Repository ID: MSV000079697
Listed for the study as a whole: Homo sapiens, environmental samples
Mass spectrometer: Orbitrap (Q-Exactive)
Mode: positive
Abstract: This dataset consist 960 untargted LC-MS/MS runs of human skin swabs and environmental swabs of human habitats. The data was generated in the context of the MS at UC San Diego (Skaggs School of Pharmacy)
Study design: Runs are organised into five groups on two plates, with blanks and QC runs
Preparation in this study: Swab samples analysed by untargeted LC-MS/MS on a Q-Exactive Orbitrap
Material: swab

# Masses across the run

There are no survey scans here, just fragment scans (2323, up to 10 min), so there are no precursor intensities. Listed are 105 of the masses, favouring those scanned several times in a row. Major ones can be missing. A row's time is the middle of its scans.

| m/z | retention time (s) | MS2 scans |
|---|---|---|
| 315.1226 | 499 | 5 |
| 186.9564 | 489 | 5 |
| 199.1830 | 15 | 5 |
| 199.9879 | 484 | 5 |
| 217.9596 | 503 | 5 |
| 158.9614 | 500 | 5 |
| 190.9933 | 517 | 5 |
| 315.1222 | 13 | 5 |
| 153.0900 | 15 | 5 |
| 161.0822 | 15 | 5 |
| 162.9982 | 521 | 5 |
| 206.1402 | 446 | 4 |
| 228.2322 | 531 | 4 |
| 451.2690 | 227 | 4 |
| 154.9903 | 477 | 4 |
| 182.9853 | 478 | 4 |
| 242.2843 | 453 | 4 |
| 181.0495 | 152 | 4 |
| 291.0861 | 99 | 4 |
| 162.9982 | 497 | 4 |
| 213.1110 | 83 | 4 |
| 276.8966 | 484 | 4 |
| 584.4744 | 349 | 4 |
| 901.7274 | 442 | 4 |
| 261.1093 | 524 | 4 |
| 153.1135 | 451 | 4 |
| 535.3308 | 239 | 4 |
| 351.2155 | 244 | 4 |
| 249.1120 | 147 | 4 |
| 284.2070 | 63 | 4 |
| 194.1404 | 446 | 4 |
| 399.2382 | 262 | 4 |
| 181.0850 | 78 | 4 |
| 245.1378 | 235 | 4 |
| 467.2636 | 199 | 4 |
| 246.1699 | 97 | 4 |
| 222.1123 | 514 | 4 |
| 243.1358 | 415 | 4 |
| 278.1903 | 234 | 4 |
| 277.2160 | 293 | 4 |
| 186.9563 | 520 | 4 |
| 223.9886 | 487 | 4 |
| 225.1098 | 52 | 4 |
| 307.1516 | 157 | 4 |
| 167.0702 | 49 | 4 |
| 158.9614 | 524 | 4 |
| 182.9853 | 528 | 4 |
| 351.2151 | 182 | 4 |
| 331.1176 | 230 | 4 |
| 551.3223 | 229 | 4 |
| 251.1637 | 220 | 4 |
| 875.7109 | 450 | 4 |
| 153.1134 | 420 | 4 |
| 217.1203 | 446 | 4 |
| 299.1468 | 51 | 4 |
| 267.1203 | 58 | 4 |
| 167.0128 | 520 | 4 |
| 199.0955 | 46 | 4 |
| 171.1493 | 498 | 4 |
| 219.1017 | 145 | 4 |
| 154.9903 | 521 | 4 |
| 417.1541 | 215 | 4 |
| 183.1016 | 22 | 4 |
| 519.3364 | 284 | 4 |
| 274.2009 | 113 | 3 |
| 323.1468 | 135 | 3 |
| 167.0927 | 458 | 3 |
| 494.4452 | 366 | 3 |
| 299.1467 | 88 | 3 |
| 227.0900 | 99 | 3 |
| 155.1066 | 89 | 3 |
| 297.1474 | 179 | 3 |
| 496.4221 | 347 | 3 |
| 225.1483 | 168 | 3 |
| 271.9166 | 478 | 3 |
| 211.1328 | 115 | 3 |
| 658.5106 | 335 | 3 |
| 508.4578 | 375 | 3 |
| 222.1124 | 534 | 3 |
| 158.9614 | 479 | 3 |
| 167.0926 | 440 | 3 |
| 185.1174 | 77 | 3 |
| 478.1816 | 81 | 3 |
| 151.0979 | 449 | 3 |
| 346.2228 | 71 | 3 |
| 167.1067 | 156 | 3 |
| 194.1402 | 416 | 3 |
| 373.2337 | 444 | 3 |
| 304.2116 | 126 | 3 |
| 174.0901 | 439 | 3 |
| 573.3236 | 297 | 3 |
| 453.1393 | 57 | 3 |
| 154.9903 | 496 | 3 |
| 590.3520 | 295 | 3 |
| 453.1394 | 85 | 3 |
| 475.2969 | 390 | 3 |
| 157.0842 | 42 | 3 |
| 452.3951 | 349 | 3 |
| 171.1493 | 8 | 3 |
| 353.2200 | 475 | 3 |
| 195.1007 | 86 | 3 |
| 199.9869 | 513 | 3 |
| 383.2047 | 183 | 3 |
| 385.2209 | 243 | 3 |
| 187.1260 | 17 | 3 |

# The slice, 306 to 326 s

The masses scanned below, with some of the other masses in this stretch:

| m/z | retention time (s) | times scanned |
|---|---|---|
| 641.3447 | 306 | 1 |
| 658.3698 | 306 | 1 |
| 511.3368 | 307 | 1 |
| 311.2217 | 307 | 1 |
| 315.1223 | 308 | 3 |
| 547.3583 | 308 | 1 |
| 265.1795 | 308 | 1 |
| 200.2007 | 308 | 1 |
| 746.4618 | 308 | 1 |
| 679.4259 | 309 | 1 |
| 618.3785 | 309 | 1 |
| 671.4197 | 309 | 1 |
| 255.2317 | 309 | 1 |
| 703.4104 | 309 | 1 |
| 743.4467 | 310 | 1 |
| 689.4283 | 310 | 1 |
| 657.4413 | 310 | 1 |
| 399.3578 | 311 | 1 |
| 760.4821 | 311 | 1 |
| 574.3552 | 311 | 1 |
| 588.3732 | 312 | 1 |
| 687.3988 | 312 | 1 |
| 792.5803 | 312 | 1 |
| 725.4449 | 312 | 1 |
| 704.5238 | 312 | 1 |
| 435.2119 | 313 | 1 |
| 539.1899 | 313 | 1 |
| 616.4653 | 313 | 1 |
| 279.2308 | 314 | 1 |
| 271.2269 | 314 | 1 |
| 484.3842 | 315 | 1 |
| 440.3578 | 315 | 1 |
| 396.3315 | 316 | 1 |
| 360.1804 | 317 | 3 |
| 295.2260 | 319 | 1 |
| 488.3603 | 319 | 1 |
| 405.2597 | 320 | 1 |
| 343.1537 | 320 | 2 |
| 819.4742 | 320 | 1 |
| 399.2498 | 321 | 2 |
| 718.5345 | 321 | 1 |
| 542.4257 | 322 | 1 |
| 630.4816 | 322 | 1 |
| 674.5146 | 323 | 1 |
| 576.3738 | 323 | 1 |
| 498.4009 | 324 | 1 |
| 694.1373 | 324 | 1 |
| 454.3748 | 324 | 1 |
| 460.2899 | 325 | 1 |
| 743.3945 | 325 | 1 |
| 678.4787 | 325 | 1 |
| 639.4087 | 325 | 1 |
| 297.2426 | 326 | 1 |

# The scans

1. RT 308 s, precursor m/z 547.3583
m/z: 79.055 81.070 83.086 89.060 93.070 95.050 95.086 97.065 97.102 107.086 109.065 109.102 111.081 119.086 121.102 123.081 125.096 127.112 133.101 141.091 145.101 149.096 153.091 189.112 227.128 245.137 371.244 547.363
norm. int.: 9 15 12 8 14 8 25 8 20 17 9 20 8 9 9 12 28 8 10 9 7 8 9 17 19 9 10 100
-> Ion formula probably C30H52NaO7+. This scan alone may not settle the call.
Peak formulas, by exact mass:
  79.055 C6H7+
  81.070 C6H9+
  83.086 C6H11+
  93.070 C7H9+
  95.050 C6H7O+
  95.086 C7H11+
  97.065 C6H9O+
  97.102 C7H13+
  107.086 C8H11+
  109.065 C7H9O+
  109.102 C8H13+
  111.081 C7H11O+
  119.086 C9H11+
  127.112 C8H15O+
  133.101 C10H13+
  141.091 C8H13O2+
  145.101 C11H13+
  149.096 C10H13O+
  153.091 C9H13O2+
  189.112 C9H17O4+
  227.128 C12H19O4+
  245.137 C10H22NaO5+
  371.244 C20H35O6+
  547.363 C30H52NaO7+ (precursor)

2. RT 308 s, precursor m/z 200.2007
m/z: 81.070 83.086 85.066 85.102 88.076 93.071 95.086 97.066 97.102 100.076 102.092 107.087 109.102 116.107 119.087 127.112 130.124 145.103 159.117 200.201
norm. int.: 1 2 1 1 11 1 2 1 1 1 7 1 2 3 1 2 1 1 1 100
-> Likely Dodecanamide, CCCCCCCCCCCC(N)=O or a close isomer (C12H25NO, [M+H]+).
Peak formulas, by exact mass:
  81.070 C6H9+
  83.086 C6H11+
  85.102 C6H13+
  88.076 C4H10NO+
  95.086 C7H11+
  97.102 C7H13+
  100.076 C5H10NO+
  102.092 C5H12NO+ (C7H14 lost)
  109.102 C8H13+
  116.107 C6H14NO+ (C6H12 lost)
  127.112 C8H15O+ (C4H11N lost)
  200.201 C12H26NO+ (precursor)

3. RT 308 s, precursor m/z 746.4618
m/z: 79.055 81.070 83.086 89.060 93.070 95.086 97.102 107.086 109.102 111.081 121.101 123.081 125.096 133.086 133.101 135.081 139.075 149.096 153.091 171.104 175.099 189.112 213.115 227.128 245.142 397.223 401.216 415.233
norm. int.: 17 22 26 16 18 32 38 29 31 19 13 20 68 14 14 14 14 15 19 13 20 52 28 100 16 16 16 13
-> Small ions: 133.101 C10H13+, 133.086 C6H13O3+, 111.081 C7H11O+, 109.102 C8H13+, 107.086 C8H11+, 97.102 C7H13+, 95.086 C7H11+, 93.070 C7H9+, 89.060 C4H9O2+, 83.086 C6H11+, 81.070 C6H9+, 79.055 C6H7+. Commonly read as 89.060 (polyethylene glycol unit), though other structures fit. No confident formula. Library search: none.

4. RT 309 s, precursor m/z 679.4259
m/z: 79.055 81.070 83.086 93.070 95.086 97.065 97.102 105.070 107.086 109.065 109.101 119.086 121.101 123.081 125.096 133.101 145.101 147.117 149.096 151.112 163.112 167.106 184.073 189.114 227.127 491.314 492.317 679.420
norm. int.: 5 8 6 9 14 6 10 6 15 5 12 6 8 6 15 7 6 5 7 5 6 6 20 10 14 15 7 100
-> Small ions: 163.112 C11H15O+, 149.096 C10H13O+, 147.117 C11H15+, 145.101 C11H13+, 133.101 C10H13+, 119.086 C9H11+, 109.101 C8H13+, 109.065 C7H9O+, 107.086 C8H11+, 105.070 C8H9+, 97.102 C7H13+, 97.065 C6H9O+, 95.086 C7H11+, 93.070 C7H9+, 83.086 C6H11+, 81.070 C6H9+, 79.055 C6H7+. No confident formula. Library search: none.

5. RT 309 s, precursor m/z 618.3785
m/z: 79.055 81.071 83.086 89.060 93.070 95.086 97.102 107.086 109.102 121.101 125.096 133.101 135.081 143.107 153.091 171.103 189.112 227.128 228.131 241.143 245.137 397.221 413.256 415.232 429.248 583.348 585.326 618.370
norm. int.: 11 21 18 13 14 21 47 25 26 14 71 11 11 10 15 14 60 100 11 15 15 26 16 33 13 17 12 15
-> Small ions: 143.107 C8H15O2+, 133.101 C10H13+, 109.102 C8H13+, 107.086 C8H11+, 97.102 C7H13+, 95.086 C7H11+, 93.070 C7H9+, 89.060 C4H9O2+, 83.086 C6H11+, 81.071 C6H9+, 79.055 C6H7+. No confident formula. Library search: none.

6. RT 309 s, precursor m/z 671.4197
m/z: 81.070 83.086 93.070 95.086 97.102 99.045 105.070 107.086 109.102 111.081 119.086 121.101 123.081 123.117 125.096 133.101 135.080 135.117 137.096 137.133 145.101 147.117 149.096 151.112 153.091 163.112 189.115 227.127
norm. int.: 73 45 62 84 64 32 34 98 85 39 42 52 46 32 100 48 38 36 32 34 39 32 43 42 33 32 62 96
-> Small ions: 163.112 C11H15O+, 151.112 C10H15O+, 149.096 C10H13O+, 147.117 C11H15+, 145.101 C11H13+, 137.133 C10H17+, 135.117 C10H15+, 133.101 C10H13+, 123.117 C9H15+, 119.086 C9H11+, 111.081 C7H11O+, 109.102 C8H13+, 107.086 C8H11+, 105.070 C8H9+, 99.045 C5H7O2+, 97.102 C7H13+, 95.086 C7H11+, 93.070 C7H9+, 83.086 C6H11+, 81.070 C6H9+. No confident formula. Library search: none.

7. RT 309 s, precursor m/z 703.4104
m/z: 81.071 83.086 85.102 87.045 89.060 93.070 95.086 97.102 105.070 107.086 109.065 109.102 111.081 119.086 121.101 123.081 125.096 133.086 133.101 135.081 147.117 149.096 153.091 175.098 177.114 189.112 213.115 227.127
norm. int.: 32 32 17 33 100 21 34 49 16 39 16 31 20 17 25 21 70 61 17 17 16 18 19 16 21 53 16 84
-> Ranked ion formulas (unconfirmed): C32H63O16+, score 0.61. If right, neutral C32H62O16, [M+H]+. Under C32H63O16+: assigned product ions: 227.127 C12H19O4+, 189.112 C9H17O4+, 153.091 C9H13O2+, 149.096 C10H13O+, 147.117 C11H15+, 133.101 C10H13+, 133.086 C6H13O3+, 119.086 C9H11+, 111.081 C7H11O+, 109.102 C8H13+, 109.065 C7H9O+, 107.086 C8H11+, 105.070 C8H9+, 97.102 C7H13+, 95.086 C7H11+, 93.070 C7H9+, 89.060 C4H9O2+, 87.045 C4H7O2+, 85.102 C6H13+, 83.086 C6H11+, 81.071 C6H9+. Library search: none.

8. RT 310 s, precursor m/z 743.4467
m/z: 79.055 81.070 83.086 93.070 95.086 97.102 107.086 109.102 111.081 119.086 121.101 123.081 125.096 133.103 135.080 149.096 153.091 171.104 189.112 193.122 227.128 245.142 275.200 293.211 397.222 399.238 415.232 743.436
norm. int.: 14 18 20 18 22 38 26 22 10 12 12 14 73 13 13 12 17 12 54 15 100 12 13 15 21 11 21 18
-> Small ions: 149.096 C10H13O+, 119.086 C9H11+, 111.081 C7H11O+, 109.102 C8H13+, 107.086 C8H11+, 97.102 C7H13+, 95.086 C7H11+, 93.070 C7H9+, 83.086 C6H11+, 81.070 C6H9+, 79.055 C6H7+. Ranked ion formulas (unconfirmed): C41H63N2O10+, score 0.15. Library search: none.

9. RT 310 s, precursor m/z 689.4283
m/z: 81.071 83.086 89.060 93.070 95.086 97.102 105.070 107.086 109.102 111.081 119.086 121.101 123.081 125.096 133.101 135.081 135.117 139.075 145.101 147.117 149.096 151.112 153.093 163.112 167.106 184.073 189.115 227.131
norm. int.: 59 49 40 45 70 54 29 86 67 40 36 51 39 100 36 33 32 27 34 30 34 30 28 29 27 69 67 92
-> Small ions: 163.112 C11H15O+, 149.096 C10H13O+, 147.117 C11H15+, 145.101 C11H13+, 135.117 C10H15+, 133.101 C10H13+, 119.086 C9H11+, 111.081 C7H11O+, 109.102 C8H13+, 107.086 C8H11+, 105.070 C8H9+, 97.102 C7H13+, 95.086 C7H11+, 93.070 C7H9+, 89.060 C4H9O2+, 83.086 C6H11+, 81.071 C6H9+. Commonly read as 89.060 (polyethylene glycol unit), though other structures fit. No confident formula. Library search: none.

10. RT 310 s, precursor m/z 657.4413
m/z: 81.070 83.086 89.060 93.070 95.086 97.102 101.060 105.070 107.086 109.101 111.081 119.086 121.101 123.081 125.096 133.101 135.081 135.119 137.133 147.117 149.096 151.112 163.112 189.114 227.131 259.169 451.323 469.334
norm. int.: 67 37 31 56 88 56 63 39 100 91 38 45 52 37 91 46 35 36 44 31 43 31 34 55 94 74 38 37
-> Tentatively CCCCCCCCCC(=O)OCCOCCOCCOCCOCCOCCOCCOCCOCCOCCOCCO (C32H64O13, [M+H]+). This scan alone may not settle the call.
Peak formulas, by exact mass:
  81.070 C6H9+
  83.086 C6H11+
  89.060 C4H9O2+
  93.070 C7H9+
  95.086 C7H11+
  97.102 C7H13+
  101.060 C5H9O2+
  105.070 C8H9+
  107.086 C8H11+
  109.101 C8H13+
  111.081 C7H11O+
  119.086 C9H11+
  133.101 C10H13+
  137.133 C10H17+
  147.117 C11H15+
  149.096 C10H13O+
  151.112 C10H15O+
  163.112 C11H15O+
  259.169 C17H23O2+
Possible structures for C32H64O13 [M+H]+ (probability):
  CCCCCCCCCC(=O)OCCOCCOCCOCCOCCOCCOCCOCCOCCOCCOCCO 0.64
  not listed 0.36

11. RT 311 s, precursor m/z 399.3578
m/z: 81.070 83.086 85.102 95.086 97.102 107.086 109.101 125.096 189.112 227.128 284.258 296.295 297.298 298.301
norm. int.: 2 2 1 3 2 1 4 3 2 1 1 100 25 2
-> Likely pendecamaine, CCCCCCCCCCCCCCCC(=O)NCCC[N+](C)(C)CC(=O)[O-] or a close isomer (C23H46N2O3, [M+H]+). Likely class: Carboxylic acids and derivatives.
Peak formulas, by exact mass:
  296.295 C19H38NO+

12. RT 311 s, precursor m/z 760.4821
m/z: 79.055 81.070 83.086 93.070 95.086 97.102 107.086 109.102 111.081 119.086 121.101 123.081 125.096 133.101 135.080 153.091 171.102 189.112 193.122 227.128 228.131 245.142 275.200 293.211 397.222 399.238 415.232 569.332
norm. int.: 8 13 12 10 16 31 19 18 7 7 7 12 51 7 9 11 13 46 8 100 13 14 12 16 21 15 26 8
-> Ion C39H70NO13+, likely [M+NH4]+ of C39H66O13; structure open.
Peak formulas, by exact mass:
  79.055 C6H7+
  81.070 C6H9+
  83.086 C6H11+
  93.070 C7H9+
  95.086 C7H11+
  97.102 C7H13+
  107.086 C8H11+
  109.102 C8H13+
  111.081 C7H11O+
  119.086 C9H11+
  133.101 C10H13+
  153.091 C9H13O2+
  171.102 C9H15O3+
  189.112 C9H17O4+
  193.122 C12H17O2+
  227.128 C12H19O4+
  245.142 C15H19NO2+•
  275.200 C18H27O2+
  293.211 C18H29O3+
  397.222 C21H33O7+
  399.238 C21H35O7+
  415.232 C21H35O8+
  569.332 C30H49O10+

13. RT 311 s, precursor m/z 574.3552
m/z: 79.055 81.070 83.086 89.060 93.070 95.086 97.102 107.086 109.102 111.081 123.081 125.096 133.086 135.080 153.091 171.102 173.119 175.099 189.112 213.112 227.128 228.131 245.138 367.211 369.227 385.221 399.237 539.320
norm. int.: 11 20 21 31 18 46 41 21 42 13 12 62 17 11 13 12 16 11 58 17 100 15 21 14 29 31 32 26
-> Losses from the precursor: H2O + NH3 to 539.320. Small ions: 171.102 C9H15O3+, 133.086 C6H13O3+, 111.081 C7H11O+, 109.102 C8H13+, 107.086 C8H11+, 97.102 C7H13+, 95.086 C7H11+, 93.070 C7H9+, 89.060 C4H9O2+, 83.086 C6H11+, 81.070 C6H9+, 79.055 C6H7+. Commonly read as 133.086 (polyethylene glycol unit), 89.060 (polyethylene glycol unit), though other structures fit. No confident formula. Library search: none.

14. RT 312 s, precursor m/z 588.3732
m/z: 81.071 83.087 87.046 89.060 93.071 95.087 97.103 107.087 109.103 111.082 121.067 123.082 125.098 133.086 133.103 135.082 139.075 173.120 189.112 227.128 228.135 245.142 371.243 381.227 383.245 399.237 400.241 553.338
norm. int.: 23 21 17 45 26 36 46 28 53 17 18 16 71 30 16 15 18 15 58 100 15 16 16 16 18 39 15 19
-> Ion formula probably C30H54NO10+. Another ion of the same compound would help confirm this.

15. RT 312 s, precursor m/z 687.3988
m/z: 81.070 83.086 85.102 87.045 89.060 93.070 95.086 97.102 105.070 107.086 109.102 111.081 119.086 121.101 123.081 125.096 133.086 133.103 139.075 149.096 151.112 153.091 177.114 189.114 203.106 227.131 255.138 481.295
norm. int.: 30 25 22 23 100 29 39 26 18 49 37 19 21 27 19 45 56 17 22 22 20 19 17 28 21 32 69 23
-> Small ions: 133.086 C6H13O3+, 119.086 C9H11+, 111.081 C7H11O+, 109.102 C8H13+, 107.086 C8H11+, 105.070 C8H9+, 97.102 C7H13+, 95.086 C7H11+, 93.070 C7H9+, 89.060 C4H9O2+, 87.045 C4H7O2+, 85.102 C6H13+, 83.086 C6H11+, 81.070 C6H9+. Commonly read as 133.086 (polyethylene glycol unit), 89.060 (polyethylene glycol unit), though other structures fit. No confident formula. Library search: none.

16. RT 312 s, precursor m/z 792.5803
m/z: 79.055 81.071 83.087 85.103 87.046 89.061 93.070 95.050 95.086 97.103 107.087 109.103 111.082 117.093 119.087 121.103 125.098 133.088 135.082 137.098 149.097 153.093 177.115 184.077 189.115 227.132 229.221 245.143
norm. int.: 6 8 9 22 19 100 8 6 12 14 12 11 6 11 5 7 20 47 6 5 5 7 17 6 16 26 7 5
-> Small ions: 149.097 C10H13O+, 95.086 C7H11+, 95.050 C6H7O+, 93.070 C7H9+, 79.055 C6H7+. No confident formula. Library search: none.

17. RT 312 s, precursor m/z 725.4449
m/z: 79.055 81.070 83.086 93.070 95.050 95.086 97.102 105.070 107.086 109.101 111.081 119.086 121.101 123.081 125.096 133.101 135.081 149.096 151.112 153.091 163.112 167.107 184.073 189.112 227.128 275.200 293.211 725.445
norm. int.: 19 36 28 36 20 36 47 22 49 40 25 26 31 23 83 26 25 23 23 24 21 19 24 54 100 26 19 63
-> Appears at about the same time as scan 12, and together they fit one molecule, C39H66O13, as [M+NH4]+ there and [M+H-H2O]+ here. Going by this scan only: Ion formula probably C34H70KO13+. Another ion of the same compound would help confirm this.
Peak formulas, by exact mass:
  79.055 C6H7+
  81.070 C6H9+
  83.086 C6H11+
  93.070 C7H9+
  95.050 C6H7O+
  95.086 C7H11+
  97.102 C7H13+
  105.070 C8H9+
  107.086 C8H11+
  109.101 C8H13+
  111.081 C7H11O+
  119.086 C9H11+
  133.101 C10H13+
  149.096 C10H13O+
  151.112 C10H15O+
  153.091 C9H13O2+
  163.112 C11H15O+
  167.107 C10H15O2+
  189.112 C9H17O4+
  227.128 C12H19O4+
  275.200 C18H27O2+
  293.211 C18H29O3+
  725.445 C34H70KO13+ (precursor)

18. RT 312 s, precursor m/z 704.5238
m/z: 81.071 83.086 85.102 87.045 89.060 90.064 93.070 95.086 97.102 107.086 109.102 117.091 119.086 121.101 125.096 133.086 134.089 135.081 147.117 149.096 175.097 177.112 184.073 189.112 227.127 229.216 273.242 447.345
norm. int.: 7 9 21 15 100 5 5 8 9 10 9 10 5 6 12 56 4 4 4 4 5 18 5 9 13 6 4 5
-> Ranked ion formulas (unconfirmed): C38H75NO8P+, score 0.54. If right, neutral C38H74NO8P, [M+H]+. Under C38H75NO8P+: assigned product ions: 273.242 C16H33O3+, 229.216 C14H29O2+, 227.127 C12H19O4+, 189.112 C9H17O4+, 184.073 C5H15NO4P+, 175.097 C8H15O4+, 149.096 C10H13O+, 147.117 C11H15+, 119.086 C9H11+, 117.091 C6H13O2+, 109.102 C8H13+, 107.086 C8H11+, 97.102 C7H13+, 95.086 C7H11+, 93.070 C7H9+, 87.045 C4H7O2+, 85.102 C6H13+, 83.086 C6H11+, 81.071 C6H9+. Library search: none.

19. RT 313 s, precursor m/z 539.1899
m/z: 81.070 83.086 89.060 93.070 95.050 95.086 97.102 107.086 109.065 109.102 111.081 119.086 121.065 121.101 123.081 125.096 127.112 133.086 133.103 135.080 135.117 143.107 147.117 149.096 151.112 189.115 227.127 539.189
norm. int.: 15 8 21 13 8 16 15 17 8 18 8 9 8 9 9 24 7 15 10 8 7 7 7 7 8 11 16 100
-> Ion C27H32NaO10+, likely [M+Na]+ of C27H32O10; structure open. Another ion of the same compound would help confirm this.
Peak formulas, by exact mass:
  81.070 C6H9+
  83.086 C6H11+
  89.060 C4H9O2+
  93.070 C7H9+
  95.050 C6H7O+
  95.086 C7H11+
  97.102 C7H13+
  107.086 C8H11+
  109.065 C7H9O+
  109.102 C8H13+
  111.081 C7H11O+
  119.086 C9H11+
  121.065 C8H9O+
  127.112 C8H15O+
  133.086 C6H13O3+
  135.117 C10H15+
  143.107 C8H15O2+
  147.117 C11H15+
  149.096 C10H13O+
  151.112 C10H15O+
  227.127 C12H19O4+
  539.189 C27H32NaO10+ (precursor)

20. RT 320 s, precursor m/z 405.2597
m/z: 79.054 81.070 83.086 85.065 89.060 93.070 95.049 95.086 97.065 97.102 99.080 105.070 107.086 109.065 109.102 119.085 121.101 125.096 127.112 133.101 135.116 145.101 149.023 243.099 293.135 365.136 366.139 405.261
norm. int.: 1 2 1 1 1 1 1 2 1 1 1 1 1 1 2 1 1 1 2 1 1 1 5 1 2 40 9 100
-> Ion formula probably C22H38NaO5+. Another ion of the same compound would help confirm this.

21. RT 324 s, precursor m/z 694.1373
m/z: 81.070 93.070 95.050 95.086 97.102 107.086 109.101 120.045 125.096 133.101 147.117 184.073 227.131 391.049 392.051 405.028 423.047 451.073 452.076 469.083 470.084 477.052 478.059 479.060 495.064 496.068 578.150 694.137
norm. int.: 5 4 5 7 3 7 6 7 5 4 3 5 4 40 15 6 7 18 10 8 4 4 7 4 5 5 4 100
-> Small ions: 147.117 C11H15+, 133.101 C10H13+, 109.101 C8H13+, 107.086 C8H11+, 97.102 C7H13+, 95.086 C7H11+, 95.050 C6H7O+, 93.070 C7H9+, 81.070 C6H9+. Ranked ion formulas (unconfirmed): C26H33NO19P+, score 0.20; C31H29NNaO16+, score 0.09. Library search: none.

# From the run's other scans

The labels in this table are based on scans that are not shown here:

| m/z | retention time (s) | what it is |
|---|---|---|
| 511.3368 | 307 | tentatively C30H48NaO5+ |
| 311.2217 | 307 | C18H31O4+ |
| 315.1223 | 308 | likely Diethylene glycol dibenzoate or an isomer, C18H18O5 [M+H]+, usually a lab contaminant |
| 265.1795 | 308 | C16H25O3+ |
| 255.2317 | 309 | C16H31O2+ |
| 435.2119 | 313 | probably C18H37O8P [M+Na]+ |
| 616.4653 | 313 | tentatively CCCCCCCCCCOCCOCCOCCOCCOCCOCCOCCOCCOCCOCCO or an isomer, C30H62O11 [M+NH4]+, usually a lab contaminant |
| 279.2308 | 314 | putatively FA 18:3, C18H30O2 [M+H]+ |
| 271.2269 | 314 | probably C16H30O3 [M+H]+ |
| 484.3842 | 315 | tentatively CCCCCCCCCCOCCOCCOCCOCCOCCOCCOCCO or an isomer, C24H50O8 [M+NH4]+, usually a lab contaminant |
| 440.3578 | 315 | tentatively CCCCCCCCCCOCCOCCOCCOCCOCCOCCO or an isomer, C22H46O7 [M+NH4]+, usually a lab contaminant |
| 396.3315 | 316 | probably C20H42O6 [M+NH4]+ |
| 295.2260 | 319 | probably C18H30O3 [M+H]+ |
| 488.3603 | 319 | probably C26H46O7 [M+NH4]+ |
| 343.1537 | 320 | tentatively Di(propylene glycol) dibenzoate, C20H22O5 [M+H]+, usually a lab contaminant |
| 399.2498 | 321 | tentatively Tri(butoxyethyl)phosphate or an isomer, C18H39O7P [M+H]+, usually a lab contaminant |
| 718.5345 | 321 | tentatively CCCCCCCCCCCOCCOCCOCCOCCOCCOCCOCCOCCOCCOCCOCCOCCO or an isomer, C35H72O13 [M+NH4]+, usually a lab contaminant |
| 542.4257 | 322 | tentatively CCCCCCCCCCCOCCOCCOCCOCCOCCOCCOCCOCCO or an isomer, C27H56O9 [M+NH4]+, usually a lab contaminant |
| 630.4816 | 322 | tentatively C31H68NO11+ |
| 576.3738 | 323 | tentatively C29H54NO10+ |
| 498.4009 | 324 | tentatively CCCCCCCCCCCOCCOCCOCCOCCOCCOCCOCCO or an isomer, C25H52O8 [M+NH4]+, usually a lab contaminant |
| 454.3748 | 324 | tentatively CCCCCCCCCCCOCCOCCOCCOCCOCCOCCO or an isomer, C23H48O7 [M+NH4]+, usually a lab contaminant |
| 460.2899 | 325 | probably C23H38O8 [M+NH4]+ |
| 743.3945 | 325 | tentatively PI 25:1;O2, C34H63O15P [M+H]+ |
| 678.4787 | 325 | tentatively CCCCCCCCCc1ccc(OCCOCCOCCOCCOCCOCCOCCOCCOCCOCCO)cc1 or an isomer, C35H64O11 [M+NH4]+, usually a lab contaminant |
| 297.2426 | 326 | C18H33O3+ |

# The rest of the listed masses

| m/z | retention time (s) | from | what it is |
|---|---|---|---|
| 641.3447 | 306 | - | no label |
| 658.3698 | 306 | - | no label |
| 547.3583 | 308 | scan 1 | tentatively C30H52NaO7+ |
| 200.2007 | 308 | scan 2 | likely Dodecanamide or an isomer, C12H25NO [M+H]+, usually a lab contaminant |
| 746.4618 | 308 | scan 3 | no label |
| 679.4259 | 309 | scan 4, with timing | probably [M+Na]+ of the molecule that gives 657.4413 (C32H64O13), usually a lab contaminant |
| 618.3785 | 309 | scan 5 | no label |
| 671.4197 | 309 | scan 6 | no label |
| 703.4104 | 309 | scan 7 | no label |
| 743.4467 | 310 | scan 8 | no label |
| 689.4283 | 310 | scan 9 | no label |
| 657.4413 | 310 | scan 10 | tentatively CCCCCCCCCC(=O)OCCOCCOCCOCCOCCOCCOCCOCCOCCOCCOCCO, C32H64O13 [M+H]+, usually a lab contaminant |
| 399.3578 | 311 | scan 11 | likely pendecamaine or an isomer, C23H46N2O3 [M+H]+, usually a lab contaminant |
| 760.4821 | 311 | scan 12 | probably C39H66O13 [M+NH4]+ |
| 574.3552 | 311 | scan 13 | no label |
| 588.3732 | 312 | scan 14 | tentatively C30H54NO10+ |
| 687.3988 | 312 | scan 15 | no label |
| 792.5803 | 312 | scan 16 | no label |
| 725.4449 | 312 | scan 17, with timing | tentatively C34H70KO13+, though it may just be [M+H-H2O]+ of the molecule that gives 760.4821 (C39H66O13) |
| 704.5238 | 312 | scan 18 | no label |
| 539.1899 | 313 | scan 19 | probably C27H32O10 [M+Na]+ |
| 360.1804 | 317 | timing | probably [M+NH4]+ of the molecule that gives 343.1537 (tentatively Di(propylene glycol) dibenzoate), usually a lab contaminant |
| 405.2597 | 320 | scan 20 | tentatively C22H38NaO5+ |
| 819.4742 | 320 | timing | probably [2M+Na]+ of the molecule that gives 399.2498 (tentatively Tri(butoxyethyl)phosphate or an isomer), usually a lab contaminant |
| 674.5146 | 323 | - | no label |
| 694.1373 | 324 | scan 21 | no label |
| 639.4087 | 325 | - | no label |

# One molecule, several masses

- At 310 s, 2 masses probably come from one molecule, tentatively CCCCCCCCCC(=O)OCCOCCOCCOCCOCCOCCOCCOCCOCCOCCOCCO (C32H64O13), usually a lab contaminant: 657.4413 [M+H]+ and 679.4259 [M+Na]+.
- At 320 s, 2 masses probably come from one molecule, tentatively Di(propylene glycol) dibenzoate (C20H22O5), usually a lab contaminant: 343.1537 [M+H]+ and 360.1804 [M+NH4]+.
- At 321 s, 2 masses probably come from one molecule, tentatively Tri(butoxyethyl)phosphate or an isomer (C18H39O7P), usually a lab contaminant: 399.2498 [M+H]+ and 819.4742 [2M+Na]+.